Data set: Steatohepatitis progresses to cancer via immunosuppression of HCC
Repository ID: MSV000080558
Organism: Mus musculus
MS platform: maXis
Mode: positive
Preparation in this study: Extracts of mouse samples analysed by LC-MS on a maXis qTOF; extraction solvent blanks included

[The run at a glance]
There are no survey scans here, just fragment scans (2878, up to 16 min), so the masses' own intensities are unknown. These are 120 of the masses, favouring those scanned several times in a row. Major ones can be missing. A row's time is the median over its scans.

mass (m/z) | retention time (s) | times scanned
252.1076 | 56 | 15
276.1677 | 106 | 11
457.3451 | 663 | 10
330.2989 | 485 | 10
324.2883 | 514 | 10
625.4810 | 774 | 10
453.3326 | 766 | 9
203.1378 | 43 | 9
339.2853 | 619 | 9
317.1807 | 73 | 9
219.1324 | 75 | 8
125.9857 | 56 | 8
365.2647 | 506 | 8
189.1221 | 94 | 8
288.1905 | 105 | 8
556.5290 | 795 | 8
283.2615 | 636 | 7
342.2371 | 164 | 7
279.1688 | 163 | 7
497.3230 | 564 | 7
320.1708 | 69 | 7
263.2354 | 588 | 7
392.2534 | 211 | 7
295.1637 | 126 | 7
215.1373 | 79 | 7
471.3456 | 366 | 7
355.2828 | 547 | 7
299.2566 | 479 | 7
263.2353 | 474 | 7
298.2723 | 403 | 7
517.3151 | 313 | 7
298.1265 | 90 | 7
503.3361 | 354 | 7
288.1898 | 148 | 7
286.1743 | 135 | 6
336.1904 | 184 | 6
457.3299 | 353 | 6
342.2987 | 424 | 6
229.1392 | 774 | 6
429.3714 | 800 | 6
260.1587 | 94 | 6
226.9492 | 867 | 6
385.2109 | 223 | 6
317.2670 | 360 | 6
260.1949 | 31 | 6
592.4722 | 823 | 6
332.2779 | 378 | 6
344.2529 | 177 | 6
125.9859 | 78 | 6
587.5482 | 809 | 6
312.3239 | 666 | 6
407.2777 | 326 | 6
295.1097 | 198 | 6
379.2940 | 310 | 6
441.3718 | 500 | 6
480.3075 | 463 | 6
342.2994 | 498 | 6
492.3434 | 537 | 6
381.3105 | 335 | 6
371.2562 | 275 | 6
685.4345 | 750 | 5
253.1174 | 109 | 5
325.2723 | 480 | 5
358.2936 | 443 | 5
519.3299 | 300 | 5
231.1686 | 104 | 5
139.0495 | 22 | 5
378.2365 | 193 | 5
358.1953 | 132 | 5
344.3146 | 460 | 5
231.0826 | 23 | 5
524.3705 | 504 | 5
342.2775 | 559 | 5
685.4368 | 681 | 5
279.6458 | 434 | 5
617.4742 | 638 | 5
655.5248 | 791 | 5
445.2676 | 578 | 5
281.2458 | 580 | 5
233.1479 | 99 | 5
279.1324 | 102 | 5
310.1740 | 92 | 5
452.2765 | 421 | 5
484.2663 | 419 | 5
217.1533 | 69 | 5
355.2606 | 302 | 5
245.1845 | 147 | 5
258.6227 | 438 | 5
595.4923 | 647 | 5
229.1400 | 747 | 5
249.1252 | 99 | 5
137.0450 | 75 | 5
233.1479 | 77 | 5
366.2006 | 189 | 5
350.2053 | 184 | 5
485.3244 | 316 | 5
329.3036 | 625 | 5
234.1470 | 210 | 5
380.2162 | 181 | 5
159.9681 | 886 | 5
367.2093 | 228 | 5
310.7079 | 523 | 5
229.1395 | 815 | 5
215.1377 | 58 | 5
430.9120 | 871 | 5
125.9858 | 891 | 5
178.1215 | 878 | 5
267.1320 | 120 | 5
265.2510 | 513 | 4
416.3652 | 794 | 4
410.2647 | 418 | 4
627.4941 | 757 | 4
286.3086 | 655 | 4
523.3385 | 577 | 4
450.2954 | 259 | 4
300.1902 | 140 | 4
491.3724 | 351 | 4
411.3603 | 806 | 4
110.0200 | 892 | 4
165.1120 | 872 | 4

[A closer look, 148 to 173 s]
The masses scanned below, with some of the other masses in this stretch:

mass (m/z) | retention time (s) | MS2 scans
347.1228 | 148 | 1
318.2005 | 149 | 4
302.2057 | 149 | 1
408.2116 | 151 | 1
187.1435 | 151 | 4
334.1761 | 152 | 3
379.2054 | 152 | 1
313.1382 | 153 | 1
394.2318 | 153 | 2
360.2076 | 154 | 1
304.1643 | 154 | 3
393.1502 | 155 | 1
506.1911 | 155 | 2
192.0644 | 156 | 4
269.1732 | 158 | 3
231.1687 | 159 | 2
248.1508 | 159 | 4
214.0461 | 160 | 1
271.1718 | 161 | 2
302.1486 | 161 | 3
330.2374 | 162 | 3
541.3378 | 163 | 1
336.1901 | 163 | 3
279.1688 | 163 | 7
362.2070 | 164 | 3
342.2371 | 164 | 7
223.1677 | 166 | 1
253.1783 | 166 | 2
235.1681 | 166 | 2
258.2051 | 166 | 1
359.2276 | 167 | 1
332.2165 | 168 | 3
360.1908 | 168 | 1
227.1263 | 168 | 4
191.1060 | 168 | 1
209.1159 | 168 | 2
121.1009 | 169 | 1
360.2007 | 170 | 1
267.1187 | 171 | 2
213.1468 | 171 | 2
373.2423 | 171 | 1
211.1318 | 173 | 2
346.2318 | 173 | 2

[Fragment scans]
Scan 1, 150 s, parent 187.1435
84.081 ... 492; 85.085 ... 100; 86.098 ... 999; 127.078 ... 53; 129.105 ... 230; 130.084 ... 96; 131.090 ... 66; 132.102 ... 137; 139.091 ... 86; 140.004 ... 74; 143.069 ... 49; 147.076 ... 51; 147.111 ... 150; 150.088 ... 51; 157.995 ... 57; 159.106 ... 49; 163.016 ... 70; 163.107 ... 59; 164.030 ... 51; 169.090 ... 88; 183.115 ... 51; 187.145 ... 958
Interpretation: Ion formula probably C9H19N2O2+. A better scan would help confirm this.

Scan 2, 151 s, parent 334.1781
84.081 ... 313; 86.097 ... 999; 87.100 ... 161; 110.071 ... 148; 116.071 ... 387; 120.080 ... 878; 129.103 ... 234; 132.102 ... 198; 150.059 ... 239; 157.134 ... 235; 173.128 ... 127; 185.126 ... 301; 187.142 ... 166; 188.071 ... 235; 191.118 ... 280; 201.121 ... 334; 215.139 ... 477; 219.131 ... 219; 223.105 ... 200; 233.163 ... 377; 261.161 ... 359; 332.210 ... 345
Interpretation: Small ions: 120.080 C8H10N+, 116.071 C5H10NO2+, 86.097 C5H12N+, 84.081 C5H10N+. Tentative formulas, best first: C14H28N3O4S+, score 0.12.

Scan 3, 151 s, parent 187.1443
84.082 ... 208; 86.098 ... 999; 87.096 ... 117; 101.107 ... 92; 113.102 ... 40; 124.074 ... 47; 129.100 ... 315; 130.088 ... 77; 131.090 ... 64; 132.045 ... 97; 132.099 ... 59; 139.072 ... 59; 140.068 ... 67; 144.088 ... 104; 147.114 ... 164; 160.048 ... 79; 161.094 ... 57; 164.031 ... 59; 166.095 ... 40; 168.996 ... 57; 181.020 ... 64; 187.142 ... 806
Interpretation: Ion formula probably C9H19N2O2+. A better scan would help confirm this.

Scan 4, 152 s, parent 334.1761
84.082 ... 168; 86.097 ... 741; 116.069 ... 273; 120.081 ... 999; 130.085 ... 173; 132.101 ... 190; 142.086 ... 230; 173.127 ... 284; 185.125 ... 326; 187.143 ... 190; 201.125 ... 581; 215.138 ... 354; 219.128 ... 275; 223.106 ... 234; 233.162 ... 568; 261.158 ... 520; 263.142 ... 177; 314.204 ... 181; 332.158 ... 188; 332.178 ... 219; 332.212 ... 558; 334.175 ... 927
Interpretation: Ion formula probably C17H24N3O4+. A better scan would help confirm this. (p = 0.72).
Annotated peaks:
86.097 C5H12N+
116.069 C5H10NO2+
120.081 C8H10N+
130.085 C6H12NO2+
132.101 C6H14NO2+
142.086 C7H12NO2+ loss of C10H12N2O2
173.127 C8H17N2O2+ loss of C9H7NO2
187.143 C9H19N2O2+ loss of C8H5NO2
215.138 C10H19N2O3+ loss of C7H5NO
223.106 C11H15N2O3+ loss of C6H9NO
233.162 C14H21N2O+ loss of C3H3NO3
261.158 C15H21N2O2+ loss of C2H3NO2
334.175 C17H24N3O4+ (precursor)

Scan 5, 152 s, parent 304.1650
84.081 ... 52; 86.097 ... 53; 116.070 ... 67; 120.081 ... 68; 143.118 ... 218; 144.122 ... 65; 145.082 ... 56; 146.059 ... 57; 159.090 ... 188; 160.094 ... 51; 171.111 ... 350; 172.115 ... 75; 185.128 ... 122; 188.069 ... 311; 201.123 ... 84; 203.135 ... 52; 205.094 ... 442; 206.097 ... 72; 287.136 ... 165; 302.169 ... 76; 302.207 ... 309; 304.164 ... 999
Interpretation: [M+H]+ of C16H21N3O3; probably Val-trp, CC(C)C(N)C(=O)NC(Cc1c[nH]c2ccccc12)C(=O)O or a near isomer. (p = 0.75).
Candidates for C16H21N3O3 [M+H]+, with the chance of each:
Val-trp, CC(C)C(N)C(=O)NC(Cc1c[nH]c2ccccc12)C(=O)O, p=0.21
2-(2-aminopentanoylamino)-3-(1H-indol-3-yl)propanoic acid, CCCC(N)C(=O)NC(Cc1c[nH]c2ccccc12)C(=O)O, p=0.13
other, p=0.66
Annotated peaks:
84.081 C5H10N+
86.097 C5H12N+
116.070 C5H10NO2+ loss of C11H12N2O
120.081 C8H10N+ loss of C8H12N2O3
143.118 C7H15N2O+ loss of C9H7NO2
146.059 C9H8NO+ loss of C7H14N2O2
159.090 C10H11N2+ loss of C6H11NO3
171.111 C8H15N2O2+ loss of C8H7NO
185.128 C9H17N2O2+ loss of C7H5NO
188.069 C11H10NO2+ loss of C5H12N2O
201.123 C9H17N2O3+ loss of C7H5N
205.094 C11H13N2O2+ loss of C5H9NO
287.136 C16H19N2O3+ loss of NH3
304.164 C16H22N3O3+ (precursor)

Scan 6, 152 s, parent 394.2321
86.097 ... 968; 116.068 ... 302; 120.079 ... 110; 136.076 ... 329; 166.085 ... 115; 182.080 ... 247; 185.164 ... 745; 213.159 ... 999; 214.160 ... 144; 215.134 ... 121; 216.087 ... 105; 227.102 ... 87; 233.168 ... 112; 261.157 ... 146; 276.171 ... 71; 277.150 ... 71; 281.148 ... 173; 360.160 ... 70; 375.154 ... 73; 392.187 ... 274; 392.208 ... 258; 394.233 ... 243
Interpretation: C20H32N3O5+; most likely C20H31N3O5 as [M+H]+. No structure assigned. (p = 0.91).
Annotated peaks:
120.079 C8H10N+
136.076 C8H10NO+
166.085 C9H12NO2+
182.080 C9H12NO3+
185.164 C10H21N2O+
213.159 C11H21N2O2+ loss of C9H11NO3
216.087 C9H14NO5+ loss of C11H18N2
227.102 C10H15N2O4+ loss of C10H17NO
261.157 C15H21N2O2+ loss of C5H11NO3
281.148 C14H21N2O4+ loss of C6H11NO
394.233 C20H32N3O5+ (precursor)

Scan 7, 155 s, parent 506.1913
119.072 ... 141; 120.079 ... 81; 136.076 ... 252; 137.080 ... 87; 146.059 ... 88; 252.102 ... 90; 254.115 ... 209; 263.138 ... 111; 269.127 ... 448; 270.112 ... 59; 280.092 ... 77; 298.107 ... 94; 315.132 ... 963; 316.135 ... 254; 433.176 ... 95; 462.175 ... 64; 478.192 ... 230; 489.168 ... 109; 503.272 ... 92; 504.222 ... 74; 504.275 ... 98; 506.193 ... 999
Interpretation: C27H28N3O7+; most likely C27H27N3O7 as [M+H]+. No structure assigned. (p = 0.95). Class: Carboxylic acids and derivatives.
Candidates for C27H27N3O7 [M+H]+, with the chance of each:
NC1Cc2ccc(O)c(c2)Oc2ccc(cc2)CC(C(=O)O)NC(=O)C(Cc2ccc(O)cc2)NC1=O (in silico), p=0.14
NC1Cc2ccc(cc2)Oc2cc(ccc2O)CC(C(=O)O)N=C(O)C(Cc2ccc(O)cc2)N=C1O (in silico), p=0.03
other, p=0.83
Annotated peaks:
120.079 C8H10N+
136.076 C8H10NO+
146.059 C9H8NO+
252.102 C16H14NO2+
254.115 C16H16NO2+
263.138 C14H19N2O3+
269.127 C16H17N2O2+
270.112 C16H16NO3+
280.092 C12H14N3O5+
298.107 C17H16NO4+
315.132 C17H19N2O4+ loss of C10H9NO3
433.176 C25H25N2O5+ loss of C2H3NO2
478.192 C26H28N3O6+ loss of CO
506.193 C27H28N3O7+ (precursor)

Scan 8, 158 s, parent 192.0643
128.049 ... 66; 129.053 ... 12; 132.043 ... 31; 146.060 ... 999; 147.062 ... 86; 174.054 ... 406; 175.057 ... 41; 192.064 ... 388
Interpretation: [M+H]+ of C10H9NO3, probably (2-oxo-2,3-dihydro-1H-indol-3-yl)acetic acid, O=C(O)CC1C(O)=Nc2ccccc21. (p = 0.78).
Candidates for C10H9NO3 [M+H]+, with the chance of each:
(2-oxo-2,3-dihydro-1H-indol-3-yl)acetic acid, O=C(O)CC1C(O)=Nc2ccccc21, p=0.78
4-hydroxy-1,2-dihydroquinoline-2-carboxylic acid, O=C(O)C1C=C(O)c2ccccc2N1, p=0.03
other, p=0.19
Annotated peaks:
128.049 C9H6N+ loss of CH2O2 + H2O
146.060 C9H8NO+ loss of CH2O2
174.054 C10H8NO2+ loss of H2O
192.064 C10H10NO3+ (precursor)

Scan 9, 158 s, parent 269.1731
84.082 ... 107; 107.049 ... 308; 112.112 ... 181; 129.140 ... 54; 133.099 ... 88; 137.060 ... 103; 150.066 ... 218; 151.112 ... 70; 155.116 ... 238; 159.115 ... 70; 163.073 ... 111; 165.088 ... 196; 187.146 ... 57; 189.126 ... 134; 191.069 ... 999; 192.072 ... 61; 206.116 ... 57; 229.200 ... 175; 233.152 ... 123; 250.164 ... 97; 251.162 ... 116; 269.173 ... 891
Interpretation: Neutral losses: H2O to 251.162, 2 H2O to 233.152. Small ions: 151.112 C10H15O+, 112.112 C7H14N+.

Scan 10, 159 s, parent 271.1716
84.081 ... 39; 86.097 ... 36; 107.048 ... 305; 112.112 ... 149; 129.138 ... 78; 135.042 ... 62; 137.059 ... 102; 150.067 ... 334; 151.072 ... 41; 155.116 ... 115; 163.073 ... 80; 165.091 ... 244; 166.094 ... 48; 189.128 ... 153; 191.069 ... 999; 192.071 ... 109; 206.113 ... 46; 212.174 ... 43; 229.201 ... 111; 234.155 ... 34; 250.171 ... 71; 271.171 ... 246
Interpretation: Small ions: 129.138 C7H17N2+.

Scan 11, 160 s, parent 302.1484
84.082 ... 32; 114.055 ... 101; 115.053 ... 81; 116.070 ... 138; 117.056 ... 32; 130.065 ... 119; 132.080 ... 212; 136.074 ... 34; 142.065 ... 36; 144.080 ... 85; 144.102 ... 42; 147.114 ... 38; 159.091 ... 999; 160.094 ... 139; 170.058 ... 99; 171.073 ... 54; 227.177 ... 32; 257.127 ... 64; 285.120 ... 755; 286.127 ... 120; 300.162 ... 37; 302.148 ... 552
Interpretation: Formula C16H19N3O3, ion [M+H]+. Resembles trp-pro (NC(Cc1c[nH]c2ccccc12)C(=O)N1CCCC1C(=O)O) but not peak for peak; possibly an isomer.
Annotated peaks:
132.080 C9H10N+ loss of C7H10N2O3
144.080 C10H10N+ loss of C6H10N2O3
159.091 C10H11N2+ loss of C6H9NO3
170.058 C11H8NO+ loss of C5H12N2O2
257.127 C15H17N2O2+ loss of CH3NO
285.120 C16H17N2O3+ loss of NH3
302.148 C16H20N3O3+ (precursor)

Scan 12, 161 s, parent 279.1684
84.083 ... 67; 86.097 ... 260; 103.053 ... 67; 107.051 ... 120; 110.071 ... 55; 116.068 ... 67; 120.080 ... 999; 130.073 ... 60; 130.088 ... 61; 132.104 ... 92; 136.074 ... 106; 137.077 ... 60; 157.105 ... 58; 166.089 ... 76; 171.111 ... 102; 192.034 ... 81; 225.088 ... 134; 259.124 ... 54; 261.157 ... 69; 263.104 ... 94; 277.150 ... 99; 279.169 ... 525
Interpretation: C15H23N2O3+; most likely C15H22N2O3 as [M+H]+. No structure assigned. (p = 0.93). Class: Carboxylic acids and derivatives.
Annotated peaks:
86.097 C5H12N+ loss of C10H11NO3
103.053 C8H7+ loss of C7H16N2O3
120.080 C8H10N+ loss of C7H13NO3
136.074 C8H10NO+ loss of C7H13NO2
171.111 C8H15N2O2+ loss of C7H8O
261.157 C15H21N2O2+ loss of H2O
279.169 C15H23N2O3+ (precursor)

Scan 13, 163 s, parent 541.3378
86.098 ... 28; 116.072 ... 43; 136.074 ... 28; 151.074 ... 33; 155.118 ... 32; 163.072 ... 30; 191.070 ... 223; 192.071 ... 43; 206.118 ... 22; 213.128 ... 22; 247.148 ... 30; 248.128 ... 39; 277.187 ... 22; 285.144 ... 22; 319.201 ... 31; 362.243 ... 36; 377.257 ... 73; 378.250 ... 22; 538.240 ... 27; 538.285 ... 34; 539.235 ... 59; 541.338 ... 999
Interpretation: C30H45N4O5+; most likely C30H44N4O5 as [M+H]+. No structure assigned. A better scan would help confirm this. (p = 0.72).
Annotated peaks:
151.074 C9H11O2+
155.118 C8H15N2O+
191.070 C11H11O3+
206.118 C12H16NO2+
213.128 C15H17O+
247.148 C19H19+
248.128 C14H18NO3+
285.144 C13H21N2O5+
319.201 C18H27N2O3+
377.257 C25H33N2O+ loss of C5H12N2O4
378.250 C24H32N3O+ loss of C6H13NO4
541.338 C30H45N4O5+ (precursor)

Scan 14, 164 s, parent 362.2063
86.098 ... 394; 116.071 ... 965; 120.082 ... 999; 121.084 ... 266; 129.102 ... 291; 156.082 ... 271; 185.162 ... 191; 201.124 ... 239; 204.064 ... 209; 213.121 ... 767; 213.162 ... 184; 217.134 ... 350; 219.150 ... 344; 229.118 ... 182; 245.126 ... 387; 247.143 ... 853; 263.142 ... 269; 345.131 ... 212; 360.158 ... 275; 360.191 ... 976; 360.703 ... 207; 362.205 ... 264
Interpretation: C19H28N3O4+; most likely C19H27N3O4 as [M+H]+. No structure assigned. (p = 0.92).
Candidates for C19H27N3O4 [M+H]+, with the chance of each:
Phe-Val-Pro, CC(C)C(NC(=O)C(N)Cc1ccccc1)C(=O)N1CCCC1C(=O)O, p=0.10
Val-Phe-Pro, CC(C)C(N)C(=O)NC(Cc1ccccc1)C(=O)N1CCCC1C(=O)O, p=0.05
other, p=0.85
Annotated peaks:
116.071 C5H10NO2+
129.102 C6H13N2O+
201.124 C9H17N2O3+ loss of C10H11NO
204.064 C11H10NO3+ loss of C8H18N2O
213.121 C10H17N2O3+ loss of C9H11NO
213.162 C16H21+ loss of C3H7N3O4
217.134 C13H17N2O+ loss of C6H11NO3
219.150 C13H19N2O+ loss of C6H9NO3
229.118 C10H17N2O4+ loss of C9H11N
245.126 C14H17N2O2+ loss of C5H11NO2
247.143 C14H19N2O2+ loss of C5H9NO2
362.205 C19H28N3O4+ (precursor)

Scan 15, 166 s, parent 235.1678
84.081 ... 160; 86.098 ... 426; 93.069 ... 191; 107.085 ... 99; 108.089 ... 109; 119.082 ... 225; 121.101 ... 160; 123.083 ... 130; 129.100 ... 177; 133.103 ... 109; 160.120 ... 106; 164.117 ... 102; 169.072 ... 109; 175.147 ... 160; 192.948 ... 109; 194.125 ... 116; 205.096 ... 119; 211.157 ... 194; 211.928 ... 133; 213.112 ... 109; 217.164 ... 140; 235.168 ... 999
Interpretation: Neutral losses: C2H4O2 to 175.147. Small ions: 121.101 C9H13+, 107.085 C8H11+, 84.081 C5H10N+.

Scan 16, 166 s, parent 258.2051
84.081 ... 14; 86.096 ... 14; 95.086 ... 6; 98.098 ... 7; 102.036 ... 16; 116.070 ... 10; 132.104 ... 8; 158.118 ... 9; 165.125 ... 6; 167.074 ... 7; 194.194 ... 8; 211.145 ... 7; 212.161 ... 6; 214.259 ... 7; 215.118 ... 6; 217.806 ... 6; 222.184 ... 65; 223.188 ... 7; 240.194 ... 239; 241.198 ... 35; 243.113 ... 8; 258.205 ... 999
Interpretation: C14H28NO3+; most likely C14H27NO3 as [M+H]+. No structure assigned. A better scan would help confirm this. (p = 0.76).
Annotated peaks:
84.081 C5H10N+ loss of C9H18O3
86.096 C5H12N+ loss of C9H16O3
116.070 C5H10NO2+ loss of C9H18O
222.184 C14H24NO+ loss of 2 H2O
240.194 C14H26NO2+ loss of H2O
258.205 C14H28NO3+ (precursor)

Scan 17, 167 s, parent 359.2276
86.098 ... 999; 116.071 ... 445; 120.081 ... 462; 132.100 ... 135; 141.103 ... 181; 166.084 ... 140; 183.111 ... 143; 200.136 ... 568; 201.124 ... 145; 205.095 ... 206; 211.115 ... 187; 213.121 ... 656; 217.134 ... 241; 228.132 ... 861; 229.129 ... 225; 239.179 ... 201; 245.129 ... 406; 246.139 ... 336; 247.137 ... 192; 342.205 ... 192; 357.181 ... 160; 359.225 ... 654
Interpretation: C16H31N4O5+; most likely C16H30N4O5 as [M+H]+. No structure assigned. A better scan would help confirm this. (p = 0.90).
Annotated peaks:
116.071 C5H10NO2+
120.081 C8H10N+
132.100 C6H14NO2+
183.111 C9H15N2O2+ loss of C7H16N2O3
201.124 C9H17N2O3+ loss of C7H14N2O2
213.121 C10H17N2O3+ loss of C6H14N2O2
228.132 C10H18N3O3+ loss of C6H13NO2
229.129 C9H17N4O3+ loss of C7H14O2
247.137 C9H19N4O4+ loss of C7H12O
359.225 C16H31N4O5+ (precursor)

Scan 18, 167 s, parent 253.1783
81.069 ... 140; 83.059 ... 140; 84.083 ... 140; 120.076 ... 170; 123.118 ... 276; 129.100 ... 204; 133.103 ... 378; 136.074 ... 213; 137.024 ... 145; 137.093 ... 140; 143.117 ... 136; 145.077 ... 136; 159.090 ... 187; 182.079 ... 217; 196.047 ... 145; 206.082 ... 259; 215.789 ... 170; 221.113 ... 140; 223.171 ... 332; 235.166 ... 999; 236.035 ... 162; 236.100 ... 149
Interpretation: Neutral losses: H2O to 235.166. Small ions: 81.069 C6H9+.

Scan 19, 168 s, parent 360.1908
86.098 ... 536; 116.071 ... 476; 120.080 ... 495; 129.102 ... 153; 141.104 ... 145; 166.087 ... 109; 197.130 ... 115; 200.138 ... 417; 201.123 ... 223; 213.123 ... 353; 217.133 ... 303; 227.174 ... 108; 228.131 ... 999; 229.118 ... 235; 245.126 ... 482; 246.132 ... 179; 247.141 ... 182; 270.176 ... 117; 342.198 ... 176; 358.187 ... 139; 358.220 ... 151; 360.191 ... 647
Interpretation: [M+H]+ of C19H25N3O4; a weak lead is Phe-Pro-Pro, NC(Cc1ccccc1)C(=O)N1CCCC1C(=O)N1CCCC1C(=O)O or something close to it. (p = 0.70).
Annotated peaks:
116.071 C5H10NO2+
120.080 C8H10N+
129.102 C6H13N2O+
166.087 C9H12NO2+ loss of C10H14N2O2
197.130 C15H17+ loss of C4H9N3O4
200.138 C9H18N3O2+ loss of C10H8O2
201.123 C9H17N2O3+ loss of C10H9NO
213.123 C10H17N2O3+ loss of C9H9NO
217.133 C13H17N2O+ loss of C6H9NO3
228.131 C10H18N3O3+ loss of C9H8O
229.118 C10H17N2O4+ loss of C9H9N
245.126 C14H17N2O2+ loss of C5H9NO2
247.141 C14H19N2O2+ loss of C5H7NO2
360.191 C19H26N3O4+ (precursor)

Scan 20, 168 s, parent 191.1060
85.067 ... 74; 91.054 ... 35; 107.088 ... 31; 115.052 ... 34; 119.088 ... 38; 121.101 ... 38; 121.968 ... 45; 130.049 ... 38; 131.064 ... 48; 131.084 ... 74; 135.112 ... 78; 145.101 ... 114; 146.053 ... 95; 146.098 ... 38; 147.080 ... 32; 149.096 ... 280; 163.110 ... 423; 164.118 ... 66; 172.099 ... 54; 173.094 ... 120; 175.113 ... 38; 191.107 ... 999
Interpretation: The ion is C12H15O2+. A better scan would help confirm this. (p = 0.96).
Candidates for C12H14O2 [M+H]+, with the chance of each:
3,5a,6,6a,9a,9b-hexahydro-1H-pentaleno[1,2-c]oxepin-9-one, O=C1C=CC2CC3C=CCOCC3C12, p=0.05
9-methyltricyclo[6.2.1.01,5]undec-9-ene-7,11-dione, CC1=CC23CCCC2CC(=O)C1C3=O, p=0.04
2-[(2E,4Z)-hepta-2,4-dien-3-yl]cyclopent-4-ene-1,3-dione, CC=C(C=CCC)C1C(=O)C=CC1=O, p=0.04
other, p=0.87
Annotated peaks:
91.054 C7H7+ loss of C5H8O2
121.101 C9H13+ loss of C3H2O2
131.084 C10H11+ loss of C2H4O2
145.101 C11H13+ loss of CH2O2
147.080 C10H11O+ loss of C2H4O
149.096 C10H13O+ loss of C2H2O
163.110 C11H15O+ loss of CO
173.094 C12H13O+ loss of H2O
191.107 C12H15O2+ (precursor)

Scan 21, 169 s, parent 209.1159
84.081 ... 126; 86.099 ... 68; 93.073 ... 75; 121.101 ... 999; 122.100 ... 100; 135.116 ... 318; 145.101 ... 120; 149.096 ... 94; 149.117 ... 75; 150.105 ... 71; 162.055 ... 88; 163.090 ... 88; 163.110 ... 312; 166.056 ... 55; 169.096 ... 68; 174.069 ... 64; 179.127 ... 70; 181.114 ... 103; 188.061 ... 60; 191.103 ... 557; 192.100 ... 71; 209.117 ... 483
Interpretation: Neutral losses: CH2O2 to 163.110, CH2O2 + H2O to 145.101, C2H2O3 to 135.116. Small ions: 149.096 C10H13O+, 145.101 C11H13+, 135.116 C10H15+, 121.101 C9H13+, 84.081 C5H10N+.

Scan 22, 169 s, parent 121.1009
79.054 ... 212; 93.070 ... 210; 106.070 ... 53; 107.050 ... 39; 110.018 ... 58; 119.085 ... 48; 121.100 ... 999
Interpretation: The ion is C9H13+. (p = 0.99).
Annotated peaks:
79.054 C6H7+ loss of C3H6
93.070 C7H9+ loss of C2H4
121.100 C9H13+ (precursor)

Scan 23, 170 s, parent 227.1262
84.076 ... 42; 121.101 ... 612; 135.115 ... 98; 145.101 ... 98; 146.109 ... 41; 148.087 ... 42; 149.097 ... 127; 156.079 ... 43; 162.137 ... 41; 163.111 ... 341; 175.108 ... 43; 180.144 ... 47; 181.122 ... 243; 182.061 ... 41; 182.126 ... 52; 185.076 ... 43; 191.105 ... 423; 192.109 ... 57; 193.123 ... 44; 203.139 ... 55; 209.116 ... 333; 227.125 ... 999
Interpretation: The ion is C12H19O4+. (p = 1.00).
Annotated peaks:
121.101 C9H13+ loss of C3H6O4
135.115 C10H15+ loss of C2H4O4
145.101 C11H13+
163.111 C11H15O+ loss of CH2O2 + H2O
181.122 C11H17O2+ loss of CH2O2
191.105 C12H15O2+ loss of 2 H2O
209.116 C12H17O3+ loss of H2O
227.125 C12H19O4+ (precursor)

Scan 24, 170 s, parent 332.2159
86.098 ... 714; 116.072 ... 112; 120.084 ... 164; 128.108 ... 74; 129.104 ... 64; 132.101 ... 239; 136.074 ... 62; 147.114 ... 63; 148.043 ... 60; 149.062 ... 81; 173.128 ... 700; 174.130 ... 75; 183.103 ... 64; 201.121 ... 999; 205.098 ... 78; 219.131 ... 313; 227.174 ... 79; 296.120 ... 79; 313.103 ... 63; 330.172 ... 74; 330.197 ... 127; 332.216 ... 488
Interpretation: Ion formula probably C15H30N3O5+. A better scan would help confirm this. (p = 0.82).
Candidates for C15H29N3O5 [M+H]+, with the chance of each:
Ser-Leu-Leu, CC(C)CC(NC(=O)C(CC(C)C)NC(=O)C(N)CO)C(=O)O, p=0.13
Ser-Ile-Ile, CCC(C)C(NC(=O)C(NC(=O)C(N)CO)C(C)CC)C(=O)O, p=0.08
Ser-Ile-Leu, CCC(C)C(NC(=O)C(N)CO)C(=O)NC(CC(C)C)C(=O)O, p=0.07
Thr-Val-Leu, CC(C)CC(NC(=O)C(NC(=O)C(N)C(C)O)C(C)C)C(=O)O, p=0.06
Ser-Leu-Ile, CCC(C)C(NC(=O)C(CC(C)C)NC(=O)C(N)CO)C(=O)O, p=0.05
other, p=0.61
Annotated peaks:
132.101 C6H14NO2+
136.074 C8H10NO+
173.128 C8H17N2O2+ loss of C7H13NO3
201.121 C9H17N2O3+ loss of C6H13NO2
219.131 C9H19N2O4+ loss of C6H11NO
227.174 C12H23N2O2+ loss of C3H7NO3
332.216 C15H30N3O5+ (precursor)

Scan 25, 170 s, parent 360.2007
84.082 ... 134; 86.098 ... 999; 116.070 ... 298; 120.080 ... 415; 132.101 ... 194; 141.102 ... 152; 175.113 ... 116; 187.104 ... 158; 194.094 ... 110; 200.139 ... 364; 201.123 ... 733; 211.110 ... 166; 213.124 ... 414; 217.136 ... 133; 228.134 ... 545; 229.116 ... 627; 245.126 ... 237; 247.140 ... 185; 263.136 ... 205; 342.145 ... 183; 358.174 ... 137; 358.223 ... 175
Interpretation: Small ions: 120.080 C8H10N+, 116.070 C5H10NO2+.

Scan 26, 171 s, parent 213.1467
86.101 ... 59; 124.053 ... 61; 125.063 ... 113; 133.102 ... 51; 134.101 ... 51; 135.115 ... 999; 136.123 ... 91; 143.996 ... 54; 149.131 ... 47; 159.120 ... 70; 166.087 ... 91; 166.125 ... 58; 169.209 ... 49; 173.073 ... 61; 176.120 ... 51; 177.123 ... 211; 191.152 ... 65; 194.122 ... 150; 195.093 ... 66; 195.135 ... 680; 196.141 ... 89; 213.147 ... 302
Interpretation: C12H21O3+; most likely C12H20O3 as [M+H]+. No structure assigned. A better scan would help confirm this. (p = 0.91).
Candidates for C12H20O3 [M+H]+, with the chance of each:
cucurbic acid, CCC=CCC1C(O)CCC1CC(=O)O, p=0.44
CCC=CCC1CCC(O)C1CC(=O)O, p=0.04
CCCCCC12OC(=O)CC1CCC2O, p=0.03
other, p=0.49
Annotated peaks:
135.115 C10H15+ loss of C2H6O3
149.131 C11H17+ loss of CH2O2 + H2O
195.135 C12H19O2+ loss of H2O
213.147 C12H21O3+ (precursor)

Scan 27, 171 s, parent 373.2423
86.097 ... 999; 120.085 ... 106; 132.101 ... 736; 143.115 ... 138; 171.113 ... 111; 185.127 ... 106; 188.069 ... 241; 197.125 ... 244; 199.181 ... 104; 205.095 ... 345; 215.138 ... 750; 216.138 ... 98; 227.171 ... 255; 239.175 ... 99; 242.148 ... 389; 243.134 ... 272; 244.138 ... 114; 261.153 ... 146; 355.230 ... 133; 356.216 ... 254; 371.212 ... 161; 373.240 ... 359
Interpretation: Ion formula probably C17H33N4O5+. (p = 0.83).
Candidates for C17H32N4O5 [M+H]+, with the chance of each:
Gln-Ile-Leu, CCC(C)C(NC(=O)C(N)CCC(N)=O)C(=O)NC(CC(C)C)C(=O)O, p=0.13
Leu-Gln-Leu, CC(C)CC(N)C(=O)NC(CCC(N)=O)C(=O)NC(CC(C)C)C(=O)O, p=0.09
CCC(C)C(NC(=O)C(NC(=O)C(CCN)NC=O)C(C)CC)C(=O)O (in silico), p=0.03
other, p=0.75
Annotated peaks:
86.097 C5H12N+
132.101 C6H14NO2+
171.113 C8H15N2O2+
185.127 C9H17N2O2+ loss of C8H16N2O3
188.069 C11H10NO2+
199.181 C11H23N2O+ loss of C6H10N2O4
205.095 C11H13N2O2+
215.138 C10H19N2O3+ loss of C7H14N2O2
216.138 C14H18NO+
239.175 C13H23N2O2+ loss of C4H10N2O3
242.148 C11H20N3O3+ loss of C6H13NO2
243.134 C11H19N2O4+ loss of C6H14N2O
261.153 C10H21N4O4+ loss of C7H12O
355.230 C17H31N4O4+ loss of H2O
356.216 C17H30N3O5+ loss of NH3
373.240 C17H33N4O5+ (precursor)

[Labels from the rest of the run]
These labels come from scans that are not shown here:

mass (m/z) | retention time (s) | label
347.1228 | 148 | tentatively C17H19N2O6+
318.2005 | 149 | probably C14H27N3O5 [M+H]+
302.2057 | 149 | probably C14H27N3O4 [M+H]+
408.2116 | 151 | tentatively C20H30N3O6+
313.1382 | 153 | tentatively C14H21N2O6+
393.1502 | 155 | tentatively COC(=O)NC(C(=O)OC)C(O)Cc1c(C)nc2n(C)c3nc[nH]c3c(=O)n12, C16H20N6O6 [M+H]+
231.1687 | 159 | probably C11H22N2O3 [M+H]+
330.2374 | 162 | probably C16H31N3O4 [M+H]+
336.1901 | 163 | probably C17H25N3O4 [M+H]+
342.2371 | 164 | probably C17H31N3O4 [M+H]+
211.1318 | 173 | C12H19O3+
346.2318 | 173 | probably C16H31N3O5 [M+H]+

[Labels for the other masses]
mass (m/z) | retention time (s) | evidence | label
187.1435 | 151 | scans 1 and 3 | tentatively C9H19N2O2+
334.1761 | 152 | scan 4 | tentatively C17H24N3O4+
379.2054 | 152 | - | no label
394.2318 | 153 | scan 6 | probably C20H31N3O5 [M+H]+
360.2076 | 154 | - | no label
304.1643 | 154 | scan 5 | likely Val-trp or an isomer, C16H21N3O3 [M+H]+
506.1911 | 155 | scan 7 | probably C27H27N3O7 [M+H]+
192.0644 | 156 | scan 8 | likely (2-oxo-2,3-dihydro-1H-indol-3-yl)acetic acid, C10H9NO3 [M+H]+
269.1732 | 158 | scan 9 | no label
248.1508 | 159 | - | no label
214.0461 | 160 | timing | probably [M+Na]+ of the molecule that gives 192.0644 (likely (2-oxo-2,3-dihydro-1H-indol-3-yl)acetic acid)
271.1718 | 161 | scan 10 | no label
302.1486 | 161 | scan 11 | tentatively trp-pro or an isomer, C16H19N3O3 [M+H]+
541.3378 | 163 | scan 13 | probably C30H44N4O5 [M+H]+
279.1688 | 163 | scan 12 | probably C15H22N2O3 [M+H]+
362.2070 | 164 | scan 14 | probably C19H27N3O4 [M+H]+
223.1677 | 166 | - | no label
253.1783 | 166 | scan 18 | no label
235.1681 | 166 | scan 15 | no label
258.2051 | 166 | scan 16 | probably C14H27NO3 [M+H]+
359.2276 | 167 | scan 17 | probably C16H30N4O5 [M+H]+
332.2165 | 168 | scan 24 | tentatively C15H30N3O5+
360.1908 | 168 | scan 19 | tentatively Phe-Pro-Pro or an isomer, C19H25N3O4 [M+H]+
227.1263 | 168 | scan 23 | C12H19O4+
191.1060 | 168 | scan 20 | probably C12H15O2+
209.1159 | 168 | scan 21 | no label
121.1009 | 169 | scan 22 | C9H13+
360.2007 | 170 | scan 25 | no label
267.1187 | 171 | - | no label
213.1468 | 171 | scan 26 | probably C12H20O3 [M+H]+
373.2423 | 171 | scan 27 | tentatively C17H33N4O5+

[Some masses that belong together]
- At 156 s, 2 masses probably come from one molecule, likely (2-oxo-2,3-dihydro-1H-indol-3-yl)acetic acid (C10H9NO3): 192.0644 [M+H]+ and 214.0461 [M+Na]+.